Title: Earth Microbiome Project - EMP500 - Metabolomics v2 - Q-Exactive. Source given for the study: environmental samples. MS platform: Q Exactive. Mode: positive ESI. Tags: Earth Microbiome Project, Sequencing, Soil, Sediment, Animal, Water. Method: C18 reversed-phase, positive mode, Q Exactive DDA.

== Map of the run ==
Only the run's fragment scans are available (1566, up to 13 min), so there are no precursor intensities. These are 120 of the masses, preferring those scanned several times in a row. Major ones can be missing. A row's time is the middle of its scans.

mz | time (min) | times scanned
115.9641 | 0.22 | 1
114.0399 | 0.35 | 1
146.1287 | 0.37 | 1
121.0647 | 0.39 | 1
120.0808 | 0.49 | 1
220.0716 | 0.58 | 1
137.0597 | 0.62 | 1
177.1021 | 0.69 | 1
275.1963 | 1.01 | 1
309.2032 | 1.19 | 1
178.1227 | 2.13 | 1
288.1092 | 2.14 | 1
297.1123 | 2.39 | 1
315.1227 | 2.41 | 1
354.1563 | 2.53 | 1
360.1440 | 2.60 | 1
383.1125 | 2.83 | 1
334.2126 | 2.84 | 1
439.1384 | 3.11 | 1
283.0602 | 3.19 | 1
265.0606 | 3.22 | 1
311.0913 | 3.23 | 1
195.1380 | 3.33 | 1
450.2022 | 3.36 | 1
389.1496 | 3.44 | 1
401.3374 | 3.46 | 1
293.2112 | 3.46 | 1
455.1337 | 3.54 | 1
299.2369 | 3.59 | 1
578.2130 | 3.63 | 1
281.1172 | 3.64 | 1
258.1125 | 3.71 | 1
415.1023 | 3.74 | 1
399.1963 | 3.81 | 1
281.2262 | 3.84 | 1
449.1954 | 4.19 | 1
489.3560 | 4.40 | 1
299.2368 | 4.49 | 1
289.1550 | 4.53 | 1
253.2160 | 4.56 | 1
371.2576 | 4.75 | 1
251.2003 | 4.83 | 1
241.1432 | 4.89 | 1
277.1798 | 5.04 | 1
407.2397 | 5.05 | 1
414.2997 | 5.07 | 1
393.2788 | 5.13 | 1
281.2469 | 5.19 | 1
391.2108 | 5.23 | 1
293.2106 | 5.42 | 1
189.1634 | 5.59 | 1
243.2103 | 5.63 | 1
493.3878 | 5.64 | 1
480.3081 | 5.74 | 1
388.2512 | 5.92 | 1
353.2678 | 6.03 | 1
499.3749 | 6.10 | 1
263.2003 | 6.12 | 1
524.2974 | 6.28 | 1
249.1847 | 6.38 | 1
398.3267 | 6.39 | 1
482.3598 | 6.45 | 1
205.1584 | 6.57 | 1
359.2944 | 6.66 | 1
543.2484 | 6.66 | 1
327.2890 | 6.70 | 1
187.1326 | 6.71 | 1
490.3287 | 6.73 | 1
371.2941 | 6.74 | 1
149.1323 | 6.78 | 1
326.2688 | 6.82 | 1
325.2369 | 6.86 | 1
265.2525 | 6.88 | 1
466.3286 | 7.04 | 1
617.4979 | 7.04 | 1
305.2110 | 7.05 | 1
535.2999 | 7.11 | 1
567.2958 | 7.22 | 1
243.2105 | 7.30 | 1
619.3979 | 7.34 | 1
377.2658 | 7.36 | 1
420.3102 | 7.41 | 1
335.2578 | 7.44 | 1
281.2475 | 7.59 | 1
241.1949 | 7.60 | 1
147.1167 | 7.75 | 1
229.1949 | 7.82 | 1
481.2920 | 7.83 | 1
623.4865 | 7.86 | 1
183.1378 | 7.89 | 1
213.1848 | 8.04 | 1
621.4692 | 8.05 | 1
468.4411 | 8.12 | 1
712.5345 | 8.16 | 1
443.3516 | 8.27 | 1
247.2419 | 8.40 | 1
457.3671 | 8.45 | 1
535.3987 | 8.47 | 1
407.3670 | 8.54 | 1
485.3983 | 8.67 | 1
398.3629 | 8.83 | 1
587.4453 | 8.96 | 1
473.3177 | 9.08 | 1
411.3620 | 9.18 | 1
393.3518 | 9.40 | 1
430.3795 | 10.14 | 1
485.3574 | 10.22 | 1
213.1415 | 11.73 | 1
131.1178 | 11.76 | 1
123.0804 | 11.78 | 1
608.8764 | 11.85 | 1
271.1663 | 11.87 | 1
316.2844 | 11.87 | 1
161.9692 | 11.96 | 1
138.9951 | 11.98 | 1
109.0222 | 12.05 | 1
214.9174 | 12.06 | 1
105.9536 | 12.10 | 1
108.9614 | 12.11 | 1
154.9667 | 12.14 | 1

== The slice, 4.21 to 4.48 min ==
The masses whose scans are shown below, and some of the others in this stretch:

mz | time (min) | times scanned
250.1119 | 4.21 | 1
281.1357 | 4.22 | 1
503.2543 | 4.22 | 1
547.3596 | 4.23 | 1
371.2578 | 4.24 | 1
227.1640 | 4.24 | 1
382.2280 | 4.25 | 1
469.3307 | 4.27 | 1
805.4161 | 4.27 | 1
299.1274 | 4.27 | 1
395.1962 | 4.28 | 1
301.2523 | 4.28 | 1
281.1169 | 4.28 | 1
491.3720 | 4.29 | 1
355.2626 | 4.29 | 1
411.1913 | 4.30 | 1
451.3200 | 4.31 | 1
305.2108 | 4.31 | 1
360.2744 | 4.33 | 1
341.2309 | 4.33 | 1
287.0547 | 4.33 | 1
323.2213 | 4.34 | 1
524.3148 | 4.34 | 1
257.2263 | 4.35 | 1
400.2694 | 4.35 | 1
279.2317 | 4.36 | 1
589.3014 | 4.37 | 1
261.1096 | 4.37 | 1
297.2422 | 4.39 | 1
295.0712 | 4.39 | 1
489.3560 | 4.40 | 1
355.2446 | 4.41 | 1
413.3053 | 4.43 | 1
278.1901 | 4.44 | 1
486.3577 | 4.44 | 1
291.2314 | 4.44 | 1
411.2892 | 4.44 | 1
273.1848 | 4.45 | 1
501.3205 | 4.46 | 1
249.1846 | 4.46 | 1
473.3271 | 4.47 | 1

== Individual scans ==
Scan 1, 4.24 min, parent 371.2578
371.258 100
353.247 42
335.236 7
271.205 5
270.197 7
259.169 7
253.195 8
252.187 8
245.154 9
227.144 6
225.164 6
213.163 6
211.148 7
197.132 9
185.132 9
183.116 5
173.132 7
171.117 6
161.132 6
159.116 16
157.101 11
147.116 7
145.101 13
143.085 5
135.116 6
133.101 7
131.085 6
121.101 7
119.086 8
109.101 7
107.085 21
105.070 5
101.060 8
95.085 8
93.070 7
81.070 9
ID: The ion is C24H35O3+. Likely class: Steroids and steroid derivatives.
Peak formulas, by exact mass: 371.258 C24H35O3+ precursor; 353.247 C24H33O2+ loss of H2O; 335.236 C24H31O+ loss of 2 H2O; 271.205 C19H27O+; 270.197 C19H26O+•; 259.169 C17H23O2+; 253.195 C19H25+; 252.187 C19H24+•; 245.154 C16H21O2+; 227.144 C16H19O+; 225.164 C17H21+; 213.163 C16H21+; 211.148 C16H19+; 197.132 C15H17+; 185.132 C14H17+; 183.116 C14H15+; 173.132 C13H17+; 171.117 C13H15+; 161.132 C12H17+; 159.116 C12H15+; 157.101 C12H13+; 145.101 C11H13+; 143.085 C11H11+; 131.085 C10H11+; 119.086 C9H11+; 109.101 C8H13+; 107.085 C8H11+; 105.070 C8H9+; 101.060 C5H9O2+; 95.085 C7H11+; 93.070 C7H9+; 81.070 C6H9+

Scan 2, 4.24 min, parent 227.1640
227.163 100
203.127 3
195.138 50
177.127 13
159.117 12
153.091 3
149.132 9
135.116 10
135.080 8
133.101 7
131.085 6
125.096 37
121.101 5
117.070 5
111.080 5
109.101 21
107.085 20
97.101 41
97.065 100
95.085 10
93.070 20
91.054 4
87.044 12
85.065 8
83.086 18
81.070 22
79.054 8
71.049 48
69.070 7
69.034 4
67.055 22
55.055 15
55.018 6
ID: The ion is C13H23O3+.
Peak formulas, by exact mass: 227.163 C13H23O3+ precursor; 195.138 C12H19O2+ loss of CH4O; 177.127 C12H17O+; 159.117 C12H15+; 131.085 C10H11+; 125.096 C8H13O+; 117.070 C9H9+; 111.080 C7H11O+; 109.101 C8H13+; 107.085 C8H11+; 97.101 C7H13+; 97.065 C6H9O+; 95.085 C7H11+; 93.070 C7H9+; 91.054 C7H7+; 87.044 C4H7O2+; 85.065 C5H9O+; 83.086 C6H11+; 81.070 C6H9+; 79.054 C6H7+; 71.049 C4H7O+; 69.070 C5H9+; 69.034 C4H5O+; 67.055 C5H7+; 55.055 C4H7+; 55.018 C3H3O+

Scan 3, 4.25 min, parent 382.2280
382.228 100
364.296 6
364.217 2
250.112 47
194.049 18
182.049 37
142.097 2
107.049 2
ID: Formula: undetermined. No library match.

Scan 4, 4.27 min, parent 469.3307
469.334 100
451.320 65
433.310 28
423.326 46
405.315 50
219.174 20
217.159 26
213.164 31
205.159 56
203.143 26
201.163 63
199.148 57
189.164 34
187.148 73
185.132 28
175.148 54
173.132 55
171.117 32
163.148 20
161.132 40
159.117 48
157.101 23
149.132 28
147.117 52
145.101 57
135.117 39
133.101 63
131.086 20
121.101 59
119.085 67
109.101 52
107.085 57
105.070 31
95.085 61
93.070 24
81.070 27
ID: Level 3: C30H44O4 | [M+H]+ | CC1(C(=O)O)CCC2(C)CCC3(C)C(=C2C1)CC(=O)C1C2(C)CCC(=O)C(C)(C)C2CCC13C or isomer.
Peak formulas, by exact mass: 469.334 C30H45O4+ precursor; 451.320 C30H43O3+ loss of H2O; 423.326 C29H43O2+ loss of CH2O2; 217.159 C15H21O+; 199.148 C15H19+; 189.164 C14H21+; 187.148 C14H19+; 175.148 C13H19+; 173.132 C13H17+; 171.117 C13H15+; 163.148 C12H19+; 161.132 C12H17+; 159.117 C12H15+; 157.101 C12H13+; 145.101 C11H13+; 131.086 C10H11+; 119.085 C9H11+; 109.101 C8H13+; 107.085 C8H11+; 105.070 C8H9+; 95.085 C7H11+; 93.070 C7H9+; 81.070 C6H9+

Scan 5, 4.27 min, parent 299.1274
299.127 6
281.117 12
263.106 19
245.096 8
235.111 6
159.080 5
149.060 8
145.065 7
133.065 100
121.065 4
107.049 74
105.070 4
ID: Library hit: Enterolactone; C18H18O4; [M+H]+; C1(=O)OCC(Cc2cccc(O)c2)C1Cc1cccc(O)c1. Class: Lignans, neolignans and related compounds / Furanoid lignans.
Peak formulas, by exact mass: 299.127 C18H19O4+ precursor; 281.117 C18H17O3+ loss of H2O; 263.106 C18H15O2+ loss of 2 H2O; 245.096 C18H13O+ loss of 3 H2O; 235.111 C17H15O+ loss of CH2O2 + H2O; 159.080 C11H11O+; 149.060 C9H9O2+; 145.065 C10H9O+; 133.065 C9H9O+; 121.065 C8H9O+; 107.049 C7H7O+ (piece *Cc1cccc(O)c1); 105.070 C8H9+

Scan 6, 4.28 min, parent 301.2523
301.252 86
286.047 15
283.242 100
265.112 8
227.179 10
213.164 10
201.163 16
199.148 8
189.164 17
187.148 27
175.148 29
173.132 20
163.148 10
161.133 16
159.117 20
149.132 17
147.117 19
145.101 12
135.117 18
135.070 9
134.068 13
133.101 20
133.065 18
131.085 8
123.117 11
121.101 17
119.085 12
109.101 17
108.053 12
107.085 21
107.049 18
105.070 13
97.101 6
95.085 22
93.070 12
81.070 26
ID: The ion is C21H33O+.
Peak formulas, by exact mass: 301.252 C21H33O+ precursor; 283.242 C21H31+ loss of H2O; 227.179 C17H23+ loss of C4H10O; 213.164 C16H21+ loss of C5H12O; 201.163 C15H21+; 199.148 C15H19+; 189.164 C14H21+; 187.148 C14H19+; 175.148 C13H19+; 173.132 C13H17+; 163.148 C12H19+; 161.133 C12H17+; 159.117 C12H15+; 145.101 C11H13+; 133.065 C9H9O+; 131.085 C10H11+; 119.085 C9H11+; 109.101 C8H13+; 107.085 C8H11+; 107.049 C7H7O+; 105.070 C8H9+; 97.101 C7H13+; 95.085 C7H11+; 93.070 C7H9+; 81.070 C6H9+

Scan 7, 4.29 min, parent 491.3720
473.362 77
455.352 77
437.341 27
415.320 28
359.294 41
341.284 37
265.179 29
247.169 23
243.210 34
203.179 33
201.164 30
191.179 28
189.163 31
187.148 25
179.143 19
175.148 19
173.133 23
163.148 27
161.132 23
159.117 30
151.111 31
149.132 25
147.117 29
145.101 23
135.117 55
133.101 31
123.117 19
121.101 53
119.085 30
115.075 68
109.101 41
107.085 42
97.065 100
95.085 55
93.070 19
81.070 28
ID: The ion is C30H51O5+. Likely class: Prenol lipids.
Peak formulas, by exact mass: 473.362 C30H49O4+ loss of H2O; 455.352 C30H47O3+ loss of 2 H2O; 437.341 C30H45O2+ loss of 3 H2O; 415.320 C27H43O3+ loss of C3H8O2; 359.294 C24H39O2+; 341.284 C24H37O+; 265.179 C16H25O3+; 247.169 C16H23O2+; 243.210 C18H27+; 203.179 C15H23+; 201.164 C15H21+; 191.179 C14H23+; 189.163 C14H21+; 187.148 C14H19+; 179.143 C12H19O+; 175.148 C13H19+; 173.133 C13H17+; 163.148 C12H19+; 161.132 C12H17+; 159.117 C12H15+; 151.111 C10H15O+; 145.101 C11H13+; 119.085 C9H11+; 115.075 C6H11O2+; 109.101 C8H13+; 107.085 C8H11+; 97.065 C6H9O+; 95.085 C7H11+; 93.070 C7H9+; 81.070 C6H9+

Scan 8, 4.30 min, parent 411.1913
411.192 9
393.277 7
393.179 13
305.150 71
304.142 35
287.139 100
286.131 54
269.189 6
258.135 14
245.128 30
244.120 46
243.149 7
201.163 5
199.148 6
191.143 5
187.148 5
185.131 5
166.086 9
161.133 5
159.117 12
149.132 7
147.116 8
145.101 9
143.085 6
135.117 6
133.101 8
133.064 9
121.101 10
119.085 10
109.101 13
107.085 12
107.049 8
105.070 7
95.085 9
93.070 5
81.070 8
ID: Best ion formula, uncertain: C23H27N2O5+.
Peak formulas, by exact mass: 411.192 C23H27N2O5+ precursor; 305.150 C16H21N2O4+; 304.142 C16H20N2O4+•; 287.139 C16H19N2O3+; 286.131 C16H18N2O3+•; 269.189 C19H25O+; 258.135 C15H18N2O2+•; 245.128 C14H17N2O2+; 244.120 C14H16N2O2+•; 243.149 C15H19N2O+; 201.163 C15H21+; 199.148 C15H19+; 191.143 C13H19O+; 187.148 C14H19+; 166.086 C9H12NO2+; 161.133 C12H17+; 159.117 C12H15+; 145.101 C11H13+; 143.085 C11H11+; 133.064 C9H9O+; 119.085 C9H11+; 109.101 C8H13+; 107.085 C8H11+; 107.049 C7H7O+; 105.070 C8H9+; 95.085 C7H11+; 93.070 C7H9+; 81.070 C6H9+

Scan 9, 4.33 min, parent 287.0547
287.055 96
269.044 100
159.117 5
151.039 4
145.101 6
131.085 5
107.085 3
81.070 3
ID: Best ion formula, uncertain: C15H11O6+.
Peak formulas, by exact mass: 287.055 C15H11O6+ precursor; 269.044 C15H9O5+ loss of H2O; 151.039 C8H7O3+

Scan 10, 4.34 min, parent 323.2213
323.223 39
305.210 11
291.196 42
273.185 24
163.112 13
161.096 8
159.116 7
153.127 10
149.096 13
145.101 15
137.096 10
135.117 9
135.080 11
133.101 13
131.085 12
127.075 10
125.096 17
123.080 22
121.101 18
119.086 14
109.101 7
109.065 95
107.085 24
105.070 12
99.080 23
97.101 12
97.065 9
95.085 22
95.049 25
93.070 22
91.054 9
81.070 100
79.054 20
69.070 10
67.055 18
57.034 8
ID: The ion is C19H31O4+.
Peak formulas, by exact mass: 323.223 C19H31O4+ precursor; 305.210 C19H29O3+ loss of H2O; 291.196 C18H27O3+ loss of CH4O; 273.185 C18H25O2+; 163.112 C11H15O+; 161.096 C11H13O+; 159.116 C12H15+; 153.127 C10H17O+; 149.096 C10H13O+; 145.101 C11H13+; 137.096 C9H13O+; 135.080 C9H11O+; 131.085 C10H11+; 127.075 C7H11O2+; 125.096 C8H13O+; 123.080 C8H11O+; 119.086 C9H11+; 109.101 C8H13+; 109.065 C7H9O+; 107.085 C8H11+; 105.070 C8H9+; 99.080 C6H11O+; 97.101 C7H13+; 97.065 C6H9O+; 95.085 C7H11+; 95.049 C6H7O+; 93.070 C7H9+; 91.054 C7H7+; 81.070 C6H9+; 79.054 C6H7+; 69.070 C5H9+; 67.055 C5H7+; 57.034 C3H5O+

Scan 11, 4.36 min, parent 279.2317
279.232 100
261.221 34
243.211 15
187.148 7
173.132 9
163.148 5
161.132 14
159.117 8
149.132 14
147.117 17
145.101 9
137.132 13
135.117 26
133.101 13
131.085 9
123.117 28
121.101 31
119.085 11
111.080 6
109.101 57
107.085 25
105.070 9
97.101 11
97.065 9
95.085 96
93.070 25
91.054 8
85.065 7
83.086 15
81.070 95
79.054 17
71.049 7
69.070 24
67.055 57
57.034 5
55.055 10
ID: The ion is C18H31O2+.
Peak formulas, by exact mass: 279.232 C18H31O2+ precursor; 261.221 C18H29O+ loss of H2O; 243.211 C18H27+ loss of 2 H2O; 163.148 C12H19+; 161.132 C12H17+; 145.101 C11H13+; 137.132 C10H17+; 131.085 C10H11+; 119.085 C9H11+; 111.080 C7H11O+; 109.101 C8H13+; 107.085 C8H11+; 105.070 C8H9+; 97.101 C7H13+; 97.065 C6H9O+; 95.085 C7H11+; 93.070 C7H9+; 91.054 C7H7+; 85.065 C5H9O+; 83.086 C6H11+; 81.070 C6H9+; 79.054 C6H7+; 71.049 C4H7O+; 69.070 C5H9+; 67.055 C5H7+; 57.034 C3H5O+; 55.055 C4H7+

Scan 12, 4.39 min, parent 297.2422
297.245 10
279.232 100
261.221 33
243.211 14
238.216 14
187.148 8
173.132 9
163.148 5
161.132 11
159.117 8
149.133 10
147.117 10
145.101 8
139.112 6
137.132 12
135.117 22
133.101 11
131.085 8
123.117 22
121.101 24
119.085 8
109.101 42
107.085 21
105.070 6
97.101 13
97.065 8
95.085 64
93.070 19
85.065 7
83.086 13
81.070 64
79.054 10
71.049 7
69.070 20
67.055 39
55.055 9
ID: The ion is C18H33O3+.
Peak formulas, by exact mass: 297.245 C18H33O3+ precursor; 279.232 C18H31O2+ loss of H2O; 261.221 C18H29O+ loss of 2 H2O; 243.211 C18H27+ loss of 3 H2O; 163.148 C12H19+; 161.132 C12H17+; 159.117 C12H15+; 145.101 C11H13+; 139.112 C9H15O+; 137.132 C10H17+; 131.085 C10H11+; 119.085 C9H11+; 109.101 C8H13+; 107.085 C8H11+; 105.070 C8H9+; 97.101 C7H13+; 97.065 C6H9O+; 95.085 C7H11+; 93.070 C7H9+; 85.065 C5H9O+; 83.086 C6H11+; 81.070 C6H9+; 79.054 C6H7+; 71.049 C4H7O+; 69.070 C5H9+; 67.055 C5H7+; 55.055 C4H7+

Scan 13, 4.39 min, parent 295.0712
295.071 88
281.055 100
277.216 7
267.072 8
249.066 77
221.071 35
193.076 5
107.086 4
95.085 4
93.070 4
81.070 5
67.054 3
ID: The ion is C16H11N2O4+.
Peak formulas, by exact mass: 295.071 C16H11N2O4+ precursor; 281.055 C15H9N2O4+ loss of CH2; 249.066 C15H9N2O2+ loss of CH2O2; 221.071 C14H9N2O+ loss of C2H2O3; 193.076 C13H9N2+

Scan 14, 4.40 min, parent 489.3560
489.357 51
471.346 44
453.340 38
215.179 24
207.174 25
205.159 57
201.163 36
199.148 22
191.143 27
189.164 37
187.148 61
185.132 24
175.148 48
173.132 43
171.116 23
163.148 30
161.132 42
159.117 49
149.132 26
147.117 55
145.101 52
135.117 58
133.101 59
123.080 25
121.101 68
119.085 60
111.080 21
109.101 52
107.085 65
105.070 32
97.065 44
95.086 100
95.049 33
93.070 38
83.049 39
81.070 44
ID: The ion is C30H49O5+. Likely class: Prenol lipids.
Peak formulas, by exact mass: 489.357 C30H49O5+ precursor; 471.346 C30H47O4+ loss of H2O; 215.179 C16H23+; 207.174 C14H23O+; 205.159 C14H21O+; 201.163 C15H21+; 199.148 C15H19+; 191.143 C13H19O+; 189.164 C14H21+; 187.148 C14H19+; 185.132 C14H17+; 175.148 C13H19+; 173.132 C13H17+; 171.116 C13H15+; 163.148 C12H19+; 161.132 C12H17+; 159.117 C12H15+; 145.101 C11H13+; 123.080 C8H11O+; 119.085 C9H11+; 111.080 C7H11O+; 109.101 C8H13+; 107.085 C8H11+; 105.070 C8H9+; 97.065 C6H9O+; 95.086 C7H11+; 95.049 C6H7O+; 93.070 C7H9+; 83.049 C5H7O+; 81.070 C6H9+

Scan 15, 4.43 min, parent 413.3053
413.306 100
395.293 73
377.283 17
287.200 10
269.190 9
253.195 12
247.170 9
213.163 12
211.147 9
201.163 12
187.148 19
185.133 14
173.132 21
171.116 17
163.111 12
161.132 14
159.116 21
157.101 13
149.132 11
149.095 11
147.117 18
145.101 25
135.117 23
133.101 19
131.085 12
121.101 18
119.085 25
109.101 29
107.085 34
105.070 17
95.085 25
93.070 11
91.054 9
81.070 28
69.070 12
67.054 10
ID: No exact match. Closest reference: 9-acetyl-17-hydroxy-10,14-dimethyl-20-oxahexacyclo[11.9.0.0<2,10>.0<4,9>.0<14, 19>.0<19,21>]docosane, CC(=O)C12CCCCC1CC1C3CC4OC45CC(O)CCC5(C)C3CCC12C ([M+H-H2O]+ 369.2788), shifted by +44.0262 (+C2H4O). Ion formula C27H41O3+. The scaffold is a hypothesis.
Peak formulas, by exact mass: 413.306 C27H41O3+ precursor; 395.293 C27H39O2+ loss of H2O; 377.283 C27H37O+ loss of 2 H2O; 269.190 C19H25O+; 213.163 C16H21+; 211.147 C16H19+; 201.163 C15H21+; 187.148 C14H19+; 185.133 C14H17+; 173.132 C13H17+; 171.116 C13H15+; 163.111 C11H15O+; 161.132 C12H17+; 159.116 C12H15+; 157.101 C12H13+; 149.095 C10H13O+; 145.101 C11H13+; 131.085 C10H11+; 119.085 C9H11+; 109.101 C8H13+; 107.085 C8H11+; 105.070 C8H9+; 95.085 C7H11+; 93.070 C7H9+; 91.054 C7H7+; 81.070 C6H9+; 67.054 C5H7+

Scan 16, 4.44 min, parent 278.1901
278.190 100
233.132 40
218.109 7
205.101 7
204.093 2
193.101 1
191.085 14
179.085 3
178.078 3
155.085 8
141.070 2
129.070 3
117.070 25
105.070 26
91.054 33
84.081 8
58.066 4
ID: C20H23N, seen as [M+H]+. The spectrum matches Amitriptyline, CN(C)CCC=C1c2ccccc2CCc2ccccc21 (MSI level 2).
Peak formulas, by exact mass: 278.190 C20H24N+ precursor; 233.132 C18H17+ loss of C2H7N; 218.109 C17H14+•; 205.101 C16H13+ (piece *C=C1c2ccccc2CCc2ccccc21); 193.101 C15H13+ loss of C5H11N; 191.085 C15H11+ loss of C5H13N; 179.085 C14H11+ loss of C6H13N; 155.085 C12H11+; 141.070 C11H9+; 129.070 C10H9+; 117.070 C9H9+; 105.070 C8H9+; 91.054 C7H7+ benzyl/tropylium; 84.081 C5H10N+; 58.066 C3H8N+ dimethyliminium

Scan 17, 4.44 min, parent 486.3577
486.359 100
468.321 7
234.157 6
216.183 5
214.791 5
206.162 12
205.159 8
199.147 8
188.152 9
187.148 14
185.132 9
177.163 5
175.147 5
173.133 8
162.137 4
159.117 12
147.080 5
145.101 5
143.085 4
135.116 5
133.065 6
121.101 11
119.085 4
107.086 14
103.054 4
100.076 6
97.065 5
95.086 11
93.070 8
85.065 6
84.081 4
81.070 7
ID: Best ion formula, uncertain: C30H48NO4+.
Peak formulas, by exact mass: 486.359 C30H48NO4+ precursor; 205.159 C14H21O+; 199.147 C15H19+; 187.148 C14H19+; 185.132 C14H17+; 175.147 C13H19+; 173.133 C13H17+; 159.117 C12H15+; 147.080 C10H11O+; 145.101 C11H13+; 143.085 C11H11+; 133.065 C9H9O+; 119.085 C9H11+; 107.086 C8H11+; 103.054 C8H7+; 100.076 C5H10NO+; 97.065 C6H9O+; 95.086 C7H11+; 93.070 C7H9+; 85.065 C5H9O+; 84.081 C5H10N+; 81.070 C6H9+

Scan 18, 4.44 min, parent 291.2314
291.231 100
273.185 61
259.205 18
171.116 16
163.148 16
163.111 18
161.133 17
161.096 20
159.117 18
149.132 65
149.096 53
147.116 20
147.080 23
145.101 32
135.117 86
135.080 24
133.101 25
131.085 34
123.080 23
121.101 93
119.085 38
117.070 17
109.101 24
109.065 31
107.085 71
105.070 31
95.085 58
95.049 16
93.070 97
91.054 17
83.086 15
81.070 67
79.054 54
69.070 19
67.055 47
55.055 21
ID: The ion is C19H31O2+.
Peak formulas, by exact mass: 291.231 C19H31O2+ precursor; 259.205 C18H27O+ loss of CH4O; 163.148 C12H19+; 163.111 C11H15O+; 161.133 C12H17+; 161.096 C11H13O+; 159.117 C12H15+; 149.096 C10H13O+; 147.080 C10H11O+; 145.101 C11H13+; 135.080 C9H11O+; 131.085 C10H11+; 123.080 C8H11O+; 119.085 C9H11+; 117.070 C9H9+; 109.101 C8H13+; 109.065 C7H9O+; 107.085 C8H11+; 105.070 C8H9+; 95.085 C7H11+; 95.049 C6H7O+; 93.070 C7H9+; 91.054 C7H7+; 83.086 C6H11+; 81.070 C6H9+; 79.054 C6H7+; 69.070 C5H9+; 67.055 C5H7+; 55.055 C4H7+

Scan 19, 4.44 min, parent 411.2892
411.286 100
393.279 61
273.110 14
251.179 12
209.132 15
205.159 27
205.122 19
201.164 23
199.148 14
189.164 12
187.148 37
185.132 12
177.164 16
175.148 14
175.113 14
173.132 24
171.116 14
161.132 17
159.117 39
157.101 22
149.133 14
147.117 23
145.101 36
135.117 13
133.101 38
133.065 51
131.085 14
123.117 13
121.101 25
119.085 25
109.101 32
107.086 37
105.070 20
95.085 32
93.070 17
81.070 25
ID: Level 3: related to the [M+H-H2O]+ ion of 9-acetyl-17-hydroxy-10,14-dimethyl-20-oxahexacyclo[11.9.0.0<2,10>.0<4,9>.0<14, 19>.0<19,21>]docosane, CC(=O)C12CCCCC1CC1C3CC4OC45CC(O)CCC5(C)C3CCC12C, with +C2H2O (+42.0106 Da). Ion formula C27H39O3+. Treat the relationship as a lead only.
Peak formulas, by exact mass: 411.286 C27H39O3+ precursor; 393.279 C27H37O2+ loss of H2O; 201.164 C15H21+; 199.148 C15H19+; 187.148 C14H19+; 185.132 C14H17+; 175.148 C13H19+; 173.132 C13H17+; 171.116 C13H15+; 161.132 C12H17+; 159.117 C12H15+; 157.101 C12H13+; 145.101 C11H13+; 133.065 C9H9O+; 131.085 C10H11+; 119.085 C9H11+; 109.101 C8H13+; 107.086 C8H11+; 105.070 C8H9+; 95.085 C7H11+; 93.070 C7H9+; 81.070 C6H9+

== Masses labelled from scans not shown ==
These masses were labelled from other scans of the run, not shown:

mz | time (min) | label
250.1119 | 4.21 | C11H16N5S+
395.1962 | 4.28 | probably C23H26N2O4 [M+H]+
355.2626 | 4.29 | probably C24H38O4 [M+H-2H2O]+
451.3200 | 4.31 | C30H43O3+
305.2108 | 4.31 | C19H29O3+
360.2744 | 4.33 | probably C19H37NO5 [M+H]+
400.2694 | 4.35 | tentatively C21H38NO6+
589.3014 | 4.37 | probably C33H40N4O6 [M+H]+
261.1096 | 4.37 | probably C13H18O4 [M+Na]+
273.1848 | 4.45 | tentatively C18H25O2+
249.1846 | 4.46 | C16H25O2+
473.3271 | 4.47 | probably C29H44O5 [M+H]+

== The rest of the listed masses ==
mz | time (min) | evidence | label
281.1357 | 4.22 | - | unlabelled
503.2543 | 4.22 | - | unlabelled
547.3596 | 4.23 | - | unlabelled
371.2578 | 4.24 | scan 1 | C24H35O3+
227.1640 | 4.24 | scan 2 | C13H23O3+
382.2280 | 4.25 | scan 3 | unlabelled
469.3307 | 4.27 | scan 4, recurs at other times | tentatively CC1(C(=O)O)CCC2(C)CCC3(C)C(=C2C1)CC(=O)C1C2(C)CCC(=O)C(C)(C)C2CCC13C or an isomer, C30H44O4 [M+H]+ (perhaps background, or a peak's tail)
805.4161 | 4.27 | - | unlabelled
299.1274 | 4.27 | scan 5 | putatively Enterolactone, C18H18O4 [M+H]+
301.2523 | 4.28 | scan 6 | C21H33O+
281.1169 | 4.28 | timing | probably [M+H-H2O]+ of the molecule that gives 299.1274 (putatively Enterolactone)
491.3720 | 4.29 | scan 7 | C30H51O5+
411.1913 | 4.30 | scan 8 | tentatively C23H27N2O5+
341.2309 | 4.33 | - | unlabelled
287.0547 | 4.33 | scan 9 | tentatively C15H11O6+
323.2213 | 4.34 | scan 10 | C19H31O4+
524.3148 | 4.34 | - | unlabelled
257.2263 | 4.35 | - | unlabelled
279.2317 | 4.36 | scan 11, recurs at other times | C18H31O2+ (perhaps background, or a peak's tail)
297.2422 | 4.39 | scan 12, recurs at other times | C18H33O3+ (perhaps background, or a peak's tail)
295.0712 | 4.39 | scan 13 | C16H11N2O4+
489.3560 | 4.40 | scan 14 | C30H49O5+
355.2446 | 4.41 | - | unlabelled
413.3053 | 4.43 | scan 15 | C27H41O3+
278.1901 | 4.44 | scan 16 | putatively Amitriptyline, C20H23N [M+H]+
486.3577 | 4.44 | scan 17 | tentatively C30H48NO4+
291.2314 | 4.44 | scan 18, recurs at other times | C19H31O2+ (perhaps background, or a peak's tail)
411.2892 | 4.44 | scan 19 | C27H39O3+
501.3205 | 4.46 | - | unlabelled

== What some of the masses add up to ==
- At 4.27 min, 2 masses probably come from one molecule, putatively Enterolactone (C18H18O4): 299.1274 [M+H]+ and 281.1169 [M+H-H2O]+.